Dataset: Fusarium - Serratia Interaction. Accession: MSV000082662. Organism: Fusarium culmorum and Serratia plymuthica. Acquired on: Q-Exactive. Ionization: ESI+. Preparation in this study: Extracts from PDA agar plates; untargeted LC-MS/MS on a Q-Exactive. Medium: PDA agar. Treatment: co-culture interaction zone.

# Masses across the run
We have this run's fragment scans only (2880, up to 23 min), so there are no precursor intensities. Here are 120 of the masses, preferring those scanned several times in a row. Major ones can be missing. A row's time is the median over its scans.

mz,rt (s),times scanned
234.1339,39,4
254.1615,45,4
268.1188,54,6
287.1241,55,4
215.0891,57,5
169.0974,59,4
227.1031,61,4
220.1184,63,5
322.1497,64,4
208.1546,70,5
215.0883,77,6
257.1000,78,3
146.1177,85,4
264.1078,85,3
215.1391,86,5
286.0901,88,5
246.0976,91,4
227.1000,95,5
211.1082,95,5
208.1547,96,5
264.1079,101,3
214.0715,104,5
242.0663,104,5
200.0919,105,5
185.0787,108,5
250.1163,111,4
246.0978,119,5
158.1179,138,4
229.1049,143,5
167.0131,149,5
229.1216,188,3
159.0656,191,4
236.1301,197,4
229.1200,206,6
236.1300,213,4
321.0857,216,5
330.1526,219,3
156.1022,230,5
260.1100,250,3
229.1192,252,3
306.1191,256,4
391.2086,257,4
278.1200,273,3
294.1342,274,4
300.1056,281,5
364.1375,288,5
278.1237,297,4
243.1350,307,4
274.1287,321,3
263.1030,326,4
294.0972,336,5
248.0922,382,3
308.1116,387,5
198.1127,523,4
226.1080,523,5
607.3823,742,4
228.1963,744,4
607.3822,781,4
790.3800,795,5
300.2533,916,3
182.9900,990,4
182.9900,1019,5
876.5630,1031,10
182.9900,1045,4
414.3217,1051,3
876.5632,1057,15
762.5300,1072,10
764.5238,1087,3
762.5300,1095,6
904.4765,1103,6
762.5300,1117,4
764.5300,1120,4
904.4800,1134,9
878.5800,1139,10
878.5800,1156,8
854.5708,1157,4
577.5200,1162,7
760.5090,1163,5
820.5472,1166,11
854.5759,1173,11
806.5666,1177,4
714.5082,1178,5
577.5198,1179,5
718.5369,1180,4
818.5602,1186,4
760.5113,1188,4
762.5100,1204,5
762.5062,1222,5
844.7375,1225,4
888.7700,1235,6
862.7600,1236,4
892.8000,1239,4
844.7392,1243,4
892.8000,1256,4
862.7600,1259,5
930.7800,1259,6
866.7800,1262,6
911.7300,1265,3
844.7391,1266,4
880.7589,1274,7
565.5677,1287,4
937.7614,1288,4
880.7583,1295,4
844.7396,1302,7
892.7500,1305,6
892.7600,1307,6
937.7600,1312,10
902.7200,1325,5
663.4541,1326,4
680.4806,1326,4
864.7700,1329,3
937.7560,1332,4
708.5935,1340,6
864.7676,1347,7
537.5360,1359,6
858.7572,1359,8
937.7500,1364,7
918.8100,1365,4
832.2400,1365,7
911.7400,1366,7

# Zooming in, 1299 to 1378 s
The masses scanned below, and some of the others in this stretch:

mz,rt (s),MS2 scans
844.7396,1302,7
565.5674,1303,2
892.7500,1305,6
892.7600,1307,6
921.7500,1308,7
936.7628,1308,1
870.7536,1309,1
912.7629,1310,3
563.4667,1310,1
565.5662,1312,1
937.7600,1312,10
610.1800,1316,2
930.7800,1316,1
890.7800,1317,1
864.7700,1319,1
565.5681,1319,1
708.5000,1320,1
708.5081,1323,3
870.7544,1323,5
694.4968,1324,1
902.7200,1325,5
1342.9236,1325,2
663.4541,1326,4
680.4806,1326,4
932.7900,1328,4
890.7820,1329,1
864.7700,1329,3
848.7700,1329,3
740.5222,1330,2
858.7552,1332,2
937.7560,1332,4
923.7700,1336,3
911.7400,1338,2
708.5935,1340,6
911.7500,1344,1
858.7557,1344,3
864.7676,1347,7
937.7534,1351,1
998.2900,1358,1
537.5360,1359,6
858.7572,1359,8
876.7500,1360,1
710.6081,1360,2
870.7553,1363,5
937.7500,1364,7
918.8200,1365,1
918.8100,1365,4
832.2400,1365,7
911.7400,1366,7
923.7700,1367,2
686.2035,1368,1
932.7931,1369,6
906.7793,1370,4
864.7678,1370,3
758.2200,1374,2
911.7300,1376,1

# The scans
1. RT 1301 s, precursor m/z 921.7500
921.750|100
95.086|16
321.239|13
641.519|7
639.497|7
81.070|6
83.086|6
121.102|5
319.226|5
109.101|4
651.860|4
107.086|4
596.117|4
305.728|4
Best ion formula, uncertain: C57H102NaO7+.
Assigned peaks: 921.750 C57H102NaO7+ (precursor) | 641.519 C41H69O5+ | 321.239 C18H34NaO3+ | 121.102 C9H13+ | 109.101 C8H13+ | 107.086 C8H11+ | 95.086 C7H11+ | 83.086 C6H11+ | 81.070 C6H9+

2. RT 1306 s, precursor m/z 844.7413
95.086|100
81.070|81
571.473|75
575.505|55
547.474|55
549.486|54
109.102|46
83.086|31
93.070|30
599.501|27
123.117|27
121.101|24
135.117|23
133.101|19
triacylglycerol; TG 50:4; C53H94O6; [M+NH4]+.
Assigned peaks: 599.501 C39H67O4+ | 575.505 C37H67O4+ | 571.473 C37H63O4+ | 549.486 C35H65O4+ | 547.474 C35H63O4+ | 135.117 C10H15+ | 133.101 C10H13+ | 123.117 C9H15+ | 121.101 C9H13+ | 109.102 C8H13+ | 95.086 C7H11+ | 93.070 C7H9+ | 83.086 C6H11+ | 81.070 C6H9+

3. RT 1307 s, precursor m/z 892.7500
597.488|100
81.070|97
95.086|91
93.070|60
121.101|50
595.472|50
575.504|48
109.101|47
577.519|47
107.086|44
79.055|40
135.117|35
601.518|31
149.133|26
By mass alone: 149.133 C11H17+, 135.117 C10H15+, 121.101 C9H13+, 109.101 C8H13+, 107.086 C8H11+, 95.086 C7H11+, 93.070 C7H9+, 81.070 C6H9+, 79.055 C6H7+.

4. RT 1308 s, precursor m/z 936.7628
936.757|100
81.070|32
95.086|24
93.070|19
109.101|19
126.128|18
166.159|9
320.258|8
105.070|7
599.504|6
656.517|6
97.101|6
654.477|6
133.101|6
Best ion formula, uncertain: C57H103NNaO7+. This ion alone may not settle the call. (p = 0.89).
Assigned peaks: 936.757 C57H103NNaO7+ (precursor) | 166.159 C11H20N+ | 133.101 C10H13+ | 126.128 C8H16N+ | 109.101 C8H13+ | 105.070 C8H9+ | 97.101 C7H13+ | 95.086 C7H11+ | 93.070 C7H9+ | 81.070 C6H9+

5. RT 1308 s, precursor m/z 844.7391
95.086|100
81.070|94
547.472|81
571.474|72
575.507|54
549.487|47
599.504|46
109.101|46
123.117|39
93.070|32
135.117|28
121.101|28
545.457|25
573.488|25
Level 3: TG 50:4 | C53H94O6 | [M+NH4]+.
Assigned peaks: 599.504 C39H67O4+ | 575.507 C37H67O4+ | 573.488 C37H65O4+ | 571.474 C37H63O4+ | 549.487 C35H65O4+ | 547.472 C35H63O4+ | 545.457 C35H61O4+ | 135.117 C10H15+ | 123.117 C9H15+ | 121.101 C9H13+ | 109.101 C8H13+ | 95.086 C7H11+ | 93.070 C7H9+ | 81.070 C6H9+

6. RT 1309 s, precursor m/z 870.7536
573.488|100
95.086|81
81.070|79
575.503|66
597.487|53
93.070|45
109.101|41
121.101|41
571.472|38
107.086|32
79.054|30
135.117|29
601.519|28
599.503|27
[M+NH4]+ of TG 52:5, C55H96O6 (rule-based lipid annotation).
Assigned peaks: 601.519 C39H69O4+ | 599.503 C39H67O4+ | 597.487 C39H65O4+ | 575.503 C37H67O4+ | 573.488 C37H65O4+ | 571.472 C37H63O4+ | 135.117 C10H15+ | 121.101 C9H13+ | 109.101 C8H13+ | 107.086 C8H11+ | 95.086 C7H11+ | 93.070 C7H9+ | 81.070 C6H9+ | 79.054 C6H7+

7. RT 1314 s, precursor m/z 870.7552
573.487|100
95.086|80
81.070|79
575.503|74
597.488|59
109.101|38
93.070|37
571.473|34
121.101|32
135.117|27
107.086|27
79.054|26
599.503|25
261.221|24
[M+NH4]+ of TG 52:5, C55H96O6 (rule-based lipid annotation).
Assigned peaks: 599.503 C39H67O4+ | 597.488 C39H65O4+ | 575.503 C37H67O4+ | 573.487 C37H65O4+ | 571.473 C37H63O4+ | 261.221 C18H29O+ | 135.117 C10H15+ | 121.101 C9H13+ | 109.101 C8H13+ | 107.086 C8H11+ | 95.086 C7H11+ | 93.070 C7H9+ | 81.070 C6H9+ | 79.054 C6H7+

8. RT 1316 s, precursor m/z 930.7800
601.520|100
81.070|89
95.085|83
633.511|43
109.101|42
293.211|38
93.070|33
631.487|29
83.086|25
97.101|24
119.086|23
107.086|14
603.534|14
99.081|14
Best ion formula, uncertain: C57H104NO8+. This ion alone may not settle the call. (p = 0.68).
Assigned peaks: 633.511 C39H69O6+ | 603.534 C39H71O4+ | 601.520 C39H69O4+ | 293.211 C18H29O3+ | 119.086 C9H11+ | 109.101 C8H13+ | 107.086 C8H11+ | 99.081 C6H11O+ | 97.101 C7H13+ | 95.085 C7H11+ | 93.070 C7H9+ | 83.086 C6H11+ | 81.070 C6H9+

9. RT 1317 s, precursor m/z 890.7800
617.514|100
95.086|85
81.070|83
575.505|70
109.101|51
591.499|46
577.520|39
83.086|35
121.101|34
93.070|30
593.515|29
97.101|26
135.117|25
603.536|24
Best ion formula, uncertain: C55H104NO7+.
Assigned peaks: 617.514 C39H69O5+ | 603.536 C39H71O4+ | 593.515 C37H69O5+ | 591.499 C37H67O5+ | 577.520 C37H69O4+ | 575.505 C37H67O4+ | 135.117 C10H15+ | 121.101 C9H13+ | 109.101 C8H13+ | 97.101 C7H13+ | 95.086 C7H11+ | 93.070 C7H9+ | 83.086 C6H11+ | 81.070 C6H9+

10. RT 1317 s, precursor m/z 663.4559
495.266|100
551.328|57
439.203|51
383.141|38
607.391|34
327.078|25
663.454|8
Putatively Tris(2,4-di-tert-butylphenyl)phosphate (C42H63O4P, [M+H]+): CC(C)(C)c1ccc(OP(=O)(Oc2ccc(C(C)(C)C)cc2C(C)(C)C)Oc2ccc(C(C)(C)C)cc2C(C)(C)C)c(C(C)(C)C)c1. Class: Organic acids and derivatives / Organic phosphoric acids and derivatives.
Assigned peaks: 663.454 C42H64O4P+ (precursor) | 607.391 C38H56O4P+ loss of C4H8 | 551.328 C34H48O4P+ loss of C8H16 | 495.266 C30H40O4P+ loss of C12H24 | 439.203 C26H32O4P+ | 383.141 C22H24O4P+

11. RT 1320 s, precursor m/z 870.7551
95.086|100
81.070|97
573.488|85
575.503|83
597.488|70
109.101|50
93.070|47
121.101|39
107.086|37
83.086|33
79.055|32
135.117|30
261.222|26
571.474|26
Composition C53H101NNaO6+; not identified further. This ion alone may not settle the call. (p = 0.98).
Assigned peaks: 597.488 C37H66NaO4+ | 571.474 C35H64NaO4+ | 261.222 C18H29O+ | 135.117 C10H15+ | 121.101 C9H13+ | 109.101 C8H13+ | 107.086 C8H11+ | 95.086 C7H11+ | 93.070 C7H9+ | 83.086 C6H11+ | 81.070 C6H9+ | 79.055 C6H7+

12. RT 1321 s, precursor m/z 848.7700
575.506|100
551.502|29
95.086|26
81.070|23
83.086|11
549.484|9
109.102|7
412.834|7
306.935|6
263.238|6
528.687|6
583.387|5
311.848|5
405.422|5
Level 3: TG 50:2 | C53H98O6 | [M+NH4]+.
Assigned peaks: 575.506 C37H67O4+ | 551.502 C35H67O4+ | 549.484 C35H65O4+ | 263.238 C18H31O+ | 109.102 C8H13+ | 95.086 C7H11+ | 83.086 C6H11+ | 81.070 C6H9+

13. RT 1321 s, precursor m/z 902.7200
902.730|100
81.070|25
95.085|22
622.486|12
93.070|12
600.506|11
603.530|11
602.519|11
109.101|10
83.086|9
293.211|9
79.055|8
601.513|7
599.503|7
Composition C53H101KNO7+; not identified further. This ion alone may not settle the call. (p = 0.90).
Assigned peaks: 902.730 C53H101KNO7+ (precursor) | 622.486 C35H69KNO5+ | 602.519 C38H68NO4+ | 293.211 C18H29O3+ | 109.101 C8H13+ | 95.085 C7H11+ | 93.070 C7H9+ | 83.086 C6H11+ | 81.070 C6H9+ | 79.055 C6H7+

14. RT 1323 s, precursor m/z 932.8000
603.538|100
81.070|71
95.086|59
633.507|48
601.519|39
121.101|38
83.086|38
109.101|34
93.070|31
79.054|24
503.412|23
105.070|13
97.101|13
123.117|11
C57H106NO8+; most likely C57H102O8 as [M+NH4]+. No structure assigned. (p = 0.90). Likely class: Glycerolipids. A better scan would help confirm this.
Assigned peaks: 633.507 C39H69O6+ | 603.538 C39H71O4+ | 601.519 C39H69O4+ | 503.412 C32H55O4+ | 123.117 C9H15+ | 121.101 C9H13+ | 109.101 C8H13+ | 105.070 C8H9+ | 97.101 C7H13+ | 95.086 C7H11+ | 93.070 C7H9+ | 83.086 C6H11+ | 81.070 C6H9+ | 79.054 C6H7+

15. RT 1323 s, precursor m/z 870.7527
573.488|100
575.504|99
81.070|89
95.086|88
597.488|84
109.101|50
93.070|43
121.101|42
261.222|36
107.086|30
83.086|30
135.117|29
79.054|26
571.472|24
Composition C53H101NNaO6+; not identified further. This ion alone may not settle the call. (p = 0.98).
Assigned peaks: 597.488 C37H66NaO4+ | 571.472 C35H64NaO4+ | 261.222 C18H29O+ | 135.117 C10H15+ | 121.101 C9H13+ | 109.101 C8H13+ | 107.086 C8H11+ | 95.086 C7H11+ | 93.070 C7H9+ | 83.086 C6H11+ | 81.070 C6H9+ | 79.054 C6H7+

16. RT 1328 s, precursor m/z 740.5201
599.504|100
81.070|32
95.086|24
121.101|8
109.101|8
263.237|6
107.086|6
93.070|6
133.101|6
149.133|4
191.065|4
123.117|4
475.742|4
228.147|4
phosphatidylethanolamine; PE 36:4; C41H74NO8P; [M+H]+. Sum composition; the individual chains are not resolved.
Assigned peaks: 599.504 C39H67O4+ loss of C2H8NO4P | 263.237 C18H31O+ | 149.133 C11H17+ | 133.101 C10H13+ | 123.117 C9H15+ | 121.101 C9H13+ | 109.101 C8H13+ | 107.086 C8H11+ | 95.086 C7H11+ | 93.070 C7H9+ | 81.070 C6H9+

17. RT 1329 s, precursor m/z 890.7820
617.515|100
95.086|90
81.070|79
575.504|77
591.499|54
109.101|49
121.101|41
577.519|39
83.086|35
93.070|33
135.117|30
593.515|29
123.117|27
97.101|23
Best ion formula, uncertain: C55H104NO7+.
Assigned peaks: 617.515 C39H69O5+ | 593.515 C37H69O5+ | 591.499 C37H67O5+ | 577.519 C37H69O4+ | 575.504 C37H67O4+ | 135.117 C10H15+ | 123.117 C9H15+ | 121.101 C9H13+ | 109.101 C8H13+ | 97.101 C7H13+ | 95.086 C7H11+ | 93.070 C7H9+ | 83.086 C6H11+ | 81.070 C6H9+

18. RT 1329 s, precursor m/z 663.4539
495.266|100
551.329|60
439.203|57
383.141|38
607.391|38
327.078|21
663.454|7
[M+H]+, C42H63O4P, CC(C)(C)c1ccc(OP(=O)(Oc2ccc(C(C)(C)C)cc2C(C)(C)C)Oc2ccc(C(C)(C)C)cc2C(C)(C)C)c(C(C)(C)C)c1, Tris(2,4-di-tert-butylphenyl)phosphate [level 2]. Compound class: Organic acids and derivatives > Organic phosphoric acids and derivatives.
Assigned peaks: 663.454 C42H64O4P+ (precursor) | 607.391 C38H56O4P+ loss of C4H8 | 551.329 C34H48O4P+ loss of C8H16 | 495.266 C30H40O4P+ loss of C12H24 | 439.203 C26H32O4P+ | 383.141 C22H24O4P+

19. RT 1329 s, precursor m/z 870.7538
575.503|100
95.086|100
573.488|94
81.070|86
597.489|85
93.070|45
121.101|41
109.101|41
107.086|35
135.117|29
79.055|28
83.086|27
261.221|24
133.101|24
[M+NH4]+ of TG 52:5, C55H96O6 (rule-based lipid annotation).
Assigned peaks: 597.489 C39H65O4+ | 575.503 C37H67O4+ | 573.488 C37H65O4+ | 261.221 C18H29O+ | 135.117 C10H15+ | 133.101 C10H13+ | 121.101 C9H13+ | 109.101 C8H13+ | 107.086 C8H11+ | 95.086 C7H11+ | 93.070 C7H9+ | 83.086 C6H11+ | 81.070 C6H9+ | 79.055 C6H7+

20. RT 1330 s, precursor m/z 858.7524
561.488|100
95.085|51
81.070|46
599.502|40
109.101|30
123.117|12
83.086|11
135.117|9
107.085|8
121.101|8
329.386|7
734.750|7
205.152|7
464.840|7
Level 3: TG 51:4 | C54H96O6 | [M+NH4]+.
Assigned peaks: 734.750 C52H96N+ loss of C2H4O6 | 599.502 C39H67O4+ | 561.488 C36H65O4+ | 135.117 C10H15+ | 123.117 C9H15+ | 121.101 C9H13+ | 109.101 C8H13+ | 107.085 C8H11+ | 95.085 C7H11+ | 83.086 C6H11+ | 81.070 C6H9+

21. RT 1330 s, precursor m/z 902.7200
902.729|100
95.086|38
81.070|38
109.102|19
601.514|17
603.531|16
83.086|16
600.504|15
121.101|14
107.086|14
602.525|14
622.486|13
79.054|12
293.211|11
Best ion formula, uncertain: C53H101KNO7+. This ion alone may not settle the call. (p = 0.90).
Assigned peaks: 902.729 C53H101KNO7+ (precursor) | 622.486 C35H69KNO5+ | 602.525 C37H73KNO2+ | 293.211 C18H29O3+ | 121.101 C9H13+ | 109.102 C8H13+ | 107.086 C8H11+ | 95.086 C7H11+ | 83.086 C6H11+ | 81.070 C6H9+ | 79.054 C6H7+

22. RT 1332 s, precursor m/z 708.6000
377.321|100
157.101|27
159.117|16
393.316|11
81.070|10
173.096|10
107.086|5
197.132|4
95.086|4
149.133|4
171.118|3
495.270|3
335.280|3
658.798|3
C46H78NO4+; most likely C46H74O4 as [M+NH4]+. No structure assigned. (p = 0.97). Likely class: Steroids and steroid derivatives.
Assigned peaks: 393.316 C28H41O+ | 377.321 C28H41+ | 197.132 C15H17+ | 173.096 C12H13O+ | 159.117 C12H15+ | 157.101 C12H13+ | 107.086 C8H11+ | 81.070 C6H9+
Chance of each structure for C46H74O4 [M+NH4]+: 24% CCCCCC=CCC=CCCCCCCCC(=O)OC1CCC2(C)C3CCC4(C)C(C(C)C=CC(C)C(C)C)CCC4C34C=CC2(C1)OO4 | 4% Erinarol C, CCC=CCC=CCC=CCCCCCCCC(=O)OC1C=C2C3CCC(C(C)C=CC(C)C(C)C)C3(C)CCC2C2(C)CCC(O)CC12O | 72% not listed

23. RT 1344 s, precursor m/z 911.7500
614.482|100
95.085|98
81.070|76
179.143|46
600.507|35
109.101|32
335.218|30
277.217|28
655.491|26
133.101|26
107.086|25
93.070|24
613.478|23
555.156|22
By mass alone: 133.101 C10H13+, 109.101 C8H13+, 107.086 C8H11+, 95.085 C7H11+, 93.070 C7H9+, 81.070 C6H9+.

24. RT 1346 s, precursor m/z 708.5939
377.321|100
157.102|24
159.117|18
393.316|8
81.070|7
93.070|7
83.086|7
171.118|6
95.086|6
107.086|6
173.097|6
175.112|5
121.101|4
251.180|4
C46H78NO4+; most likely C46H74O4 as [M+NH4]+. No structure assigned. (p = 0.98). Likely class: Steroids and steroid derivatives.
Assigned peaks: 393.316 C28H41O+ | 377.321 C28H41+ | 175.112 C12H15O+ | 173.097 C12H13O+ | 171.118 C13H15+ | 159.117 C12H15+ | 157.102 C12H13+ | 121.101 C9H13+ | 107.086 C8H11+ | 95.086 C7H11+ | 93.070 C7H9+ | 83.086 C6H11+ | 81.070 C6H9+
Chance of each structure for C46H74O4 [M+NH4]+: 24% CCCCCC=CCC=CCCCCCCCC(=O)OC1CCC2(C)C3CCC4(C)C(C(C)C=CC(C)C(C)C)CCC4C34C=CC2(C1)OO4 | 4% Erinarol C, CCC=CCC=CCC=CCCCCCCCC(=O)OC1C=C2C3CCC(C(C)C=CC(C)C(C)C)C3(C)CCC2C2(C)CCC(O)CC12O | 72% not listed

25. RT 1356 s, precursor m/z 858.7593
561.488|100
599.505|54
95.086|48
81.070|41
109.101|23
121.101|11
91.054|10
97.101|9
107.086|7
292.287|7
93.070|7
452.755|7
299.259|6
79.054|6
Level 3: TG 51:4 | C54H96O6 | [M+NH4]+. Sum composition; the individual chains are not resolved.
Assigned peaks: 599.505 C39H67O4+ | 561.488 C36H65O4+ | 299.259 C18H35O3+ | 121.101 C9H13+ | 109.101 C8H13+ | 107.086 C8H11+ | 97.101 C7H13+ | 95.086 C7H11+ | 93.070 C7H9+ | 91.054 C7H7+ | 81.070 C6H9+ | 79.054 C6H7+

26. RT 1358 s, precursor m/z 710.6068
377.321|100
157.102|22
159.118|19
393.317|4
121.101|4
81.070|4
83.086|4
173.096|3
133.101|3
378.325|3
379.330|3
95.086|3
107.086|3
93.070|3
C46H80NO4+; most likely C46H76O4 as [M+NH4]+. No structure assigned. (p = 0.99). Likely class: Steroids and steroid derivatives.
Assigned peaks: 393.317 C28H41O+ | 377.321 C28H41+ | 159.118 C12H15+ | 157.102 C12H13+ | 121.101 C9H13+ | 81.070 C6H9+
Chance of each structure for C46H76O4 [M+NH4]+: 6% CCCCCC=CCC=CCCCCCCCC(=O)OC1C=C2C3CCC(C(C)C=CC(C)C(C)C)C3(C)CCC2C2(C)CCC(O)CC12O | 6% CCCCCCCCC=CCCCCCCCC(=O)OC1CCC2(C)C3CCC4(C)C(C(C)C=CC(C)C(C)C)CCC4C34C=CC2(C1)OO4 (in silico) | 4% CCCCCCCCC=CCCCCCCCC(=O)OC1C2=C(CCC3(C)C2CCC3C(C)C=CC(C)C(C)C)C2(C)CCC(O)CC23OC13 (in silico) | 84% not listed

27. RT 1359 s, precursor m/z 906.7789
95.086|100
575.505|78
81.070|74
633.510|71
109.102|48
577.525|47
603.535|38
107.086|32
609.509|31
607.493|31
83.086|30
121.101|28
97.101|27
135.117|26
Best formula C55H100O8 as [M+NH4]+; not identified further.
Assigned peaks: 633.510 C39H69O6+ | 609.509 C37H69O6+ | 607.493 C37H67O6+ | 603.535 C39H71O4+ | 575.505 C37H67O4+ | 135.117 C10H15+ | 121.101 C9H13+ | 109.102 C8H13+ | 107.086 C8H11+ | 97.101 C7H13+ | 95.086 C7H11+ | 83.086 C6H11+ | 81.070 C6H9+

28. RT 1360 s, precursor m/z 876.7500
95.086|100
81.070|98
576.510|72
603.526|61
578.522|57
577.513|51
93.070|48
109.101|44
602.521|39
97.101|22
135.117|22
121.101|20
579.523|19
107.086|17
By mass alone: 135.117 C10H15+, 121.101 C9H13+, 109.101 C8H13+, 107.086 C8H11+, 97.101 C7H13+, 95.086 C7H11+, 93.070 C7H9+, 81.070 C6H9+.

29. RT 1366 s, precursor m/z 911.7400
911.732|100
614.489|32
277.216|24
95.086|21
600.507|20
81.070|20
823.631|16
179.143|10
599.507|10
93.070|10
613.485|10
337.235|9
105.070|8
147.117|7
Best ion formula, uncertain: C57H99O8+.
Assigned peaks: 911.732 C57H99O8+ (precursor) | 614.489 C39H66O5+• | 613.485 C39H65O5+ | 600.507 C39H68O4+• | 599.507 C39H67O4+ | 277.216 C18H29O2+ | 179.143 C12H19O+ | 147.117 C11H15+ | 105.070 C8H9+ | 95.086 C7H11+ | 93.070 C7H9+ | 81.070 C6H9+

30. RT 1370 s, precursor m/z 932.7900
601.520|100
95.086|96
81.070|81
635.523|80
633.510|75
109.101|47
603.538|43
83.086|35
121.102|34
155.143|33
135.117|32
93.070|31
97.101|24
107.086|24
C57H106NO8+; most likely C57H102O8 as [M+NH4]+. No structure assigned. (p = 0.98). Likely class: Glycerolipids.
Assigned peaks: 635.523 C39H71O6+ | 633.510 C39H69O6+ | 603.538 C39H71O4+ | 601.520 C39H69O4+ | 155.143 C10H19O+ | 135.117 C10H15+ | 121.102 C9H13+ | 109.101 C8H13+ | 107.086 C8H11+ | 97.101 C7H13+ | 95.086 C7H11+ | 93.070 C7H9+ | 83.086 C6H11+ | 81.070 C6H9+

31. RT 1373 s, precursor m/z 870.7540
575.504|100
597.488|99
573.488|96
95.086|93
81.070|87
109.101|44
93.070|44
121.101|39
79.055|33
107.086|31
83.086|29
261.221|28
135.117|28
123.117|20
Level 3: TG 52:5 | C55H96O6 | [M+NH4]+.
Assigned peaks: 597.488 C39H65O4+ | 575.504 C37H67O4+ | 573.488 C37H65O4+ | 261.221 C18H29O+ | 135.117 C10H15+ | 123.117 C9H15+ | 121.101 C9H13+ | 109.101 C8H13+ | 107.086 C8H11+ | 95.086 C7H11+ | 93.070 C7H9+ | 83.086 C6H11+ | 81.070 C6H9+ | 79.055 C6H7+

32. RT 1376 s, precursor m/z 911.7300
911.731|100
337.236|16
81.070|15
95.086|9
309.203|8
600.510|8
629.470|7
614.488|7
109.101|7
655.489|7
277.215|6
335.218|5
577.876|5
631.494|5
By mass alone: 109.101 C8H13+, 95.086 C7H11+, 81.070 C6H9+.

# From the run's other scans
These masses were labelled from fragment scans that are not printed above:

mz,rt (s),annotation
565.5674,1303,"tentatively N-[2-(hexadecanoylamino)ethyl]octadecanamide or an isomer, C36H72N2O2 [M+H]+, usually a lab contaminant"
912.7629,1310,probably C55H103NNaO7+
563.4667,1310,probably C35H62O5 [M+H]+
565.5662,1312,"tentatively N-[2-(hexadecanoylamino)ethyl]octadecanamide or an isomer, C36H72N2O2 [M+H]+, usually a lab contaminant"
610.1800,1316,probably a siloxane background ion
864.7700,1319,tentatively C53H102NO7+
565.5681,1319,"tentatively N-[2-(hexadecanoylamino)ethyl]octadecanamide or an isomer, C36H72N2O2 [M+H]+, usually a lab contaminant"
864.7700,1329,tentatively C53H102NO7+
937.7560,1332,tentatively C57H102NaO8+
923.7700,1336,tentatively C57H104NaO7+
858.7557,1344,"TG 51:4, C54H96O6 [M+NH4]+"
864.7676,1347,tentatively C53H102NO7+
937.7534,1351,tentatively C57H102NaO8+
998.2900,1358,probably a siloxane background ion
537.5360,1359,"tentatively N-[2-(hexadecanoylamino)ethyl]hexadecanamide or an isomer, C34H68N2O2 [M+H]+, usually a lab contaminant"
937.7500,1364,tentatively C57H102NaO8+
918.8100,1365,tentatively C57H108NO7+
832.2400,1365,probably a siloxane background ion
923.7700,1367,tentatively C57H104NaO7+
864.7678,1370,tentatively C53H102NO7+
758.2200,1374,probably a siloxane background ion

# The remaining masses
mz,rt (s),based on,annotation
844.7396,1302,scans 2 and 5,"TG 50:4, C53H94O6 [M+NH4]+"
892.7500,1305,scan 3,unknown
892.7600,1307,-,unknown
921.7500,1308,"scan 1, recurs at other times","tentatively C57H102NaO7+ (perhaps background, or a peak's tail)"
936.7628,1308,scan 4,tentatively C57H103NNaO7+
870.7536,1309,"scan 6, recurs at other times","TG 52:5, C55H96O6 [M+NH4]+ (perhaps background, or a peak's tail)"
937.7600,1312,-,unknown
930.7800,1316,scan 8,tentatively C57H104NO8+
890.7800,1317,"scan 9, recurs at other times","tentatively C55H104NO7+ (perhaps background, or a peak's tail)"
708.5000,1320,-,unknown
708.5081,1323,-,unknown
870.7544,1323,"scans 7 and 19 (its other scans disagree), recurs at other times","TG 52:5, C55H96O6 [M+NH4]+ (perhaps background, or a peak's tail)"
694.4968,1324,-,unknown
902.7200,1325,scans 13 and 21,probably C53H101KNO7+
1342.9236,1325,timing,"probably [2M+NH4]+ of the molecule that gives 663.4541 (putatively Tris(2,4-di-tert-butylphenyl)phosphate), usually a lab contaminant"
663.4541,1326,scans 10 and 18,"putatively Tris(2,4-di-tert-butylphenyl)phosphate, C42H63O4P [M+H]+, usually a lab contaminant"
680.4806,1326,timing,"probably [M+NH4]+ of the molecule that gives 663.4541 (putatively Tris(2,4-di-tert-butylphenyl)phosphate), usually a lab contaminant"
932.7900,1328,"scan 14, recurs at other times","probably C57H102O8 [M+NH4]+ (perhaps background, or a peak's tail)"
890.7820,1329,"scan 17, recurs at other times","tentatively C55H104NO7+ (perhaps background, or a peak's tail)"
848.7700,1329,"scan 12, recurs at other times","TG 50:2, C53H98O6 [M+NH4]+ (perhaps background, or a peak's tail)"
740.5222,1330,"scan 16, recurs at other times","PE 36:4, C41H74NO8P [M+H]+ (perhaps background, or a peak's tail)"
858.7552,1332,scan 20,"TG 51:4, C54H96O6 [M+NH4]+"
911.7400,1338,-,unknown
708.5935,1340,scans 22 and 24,probably C46H74O4 [M+NH4]+
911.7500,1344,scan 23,unknown
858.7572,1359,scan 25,"TG 51:4, C54H96O6 [M+NH4]+"
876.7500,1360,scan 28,unknown
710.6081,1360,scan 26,probably C46H76O4 [M+NH4]+
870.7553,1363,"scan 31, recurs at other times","TG 52:5, C55H96O6 [M+NH4]+ (perhaps background, or a peak's tail)"
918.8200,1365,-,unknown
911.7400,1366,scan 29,tentatively C57H99O8+
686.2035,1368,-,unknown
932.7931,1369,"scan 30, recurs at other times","probably C57H102O8 [M+NH4]+ (perhaps background, or a peak's tail)"
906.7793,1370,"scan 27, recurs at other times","probably C55H100O8 [M+NH4]+ (perhaps background, or a peak's tail)"
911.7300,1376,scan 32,unknown

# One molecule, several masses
- At 1326 s, 3 masses probably come from one molecule, putatively Tris(2,4-di-tert-butylphenyl)phosphate (C42H63O4P), usually a lab contaminant: 663.4541 [M+H]+, 680.4806 [M+NH4]+ and 1342.9236 [2M+NH4]+.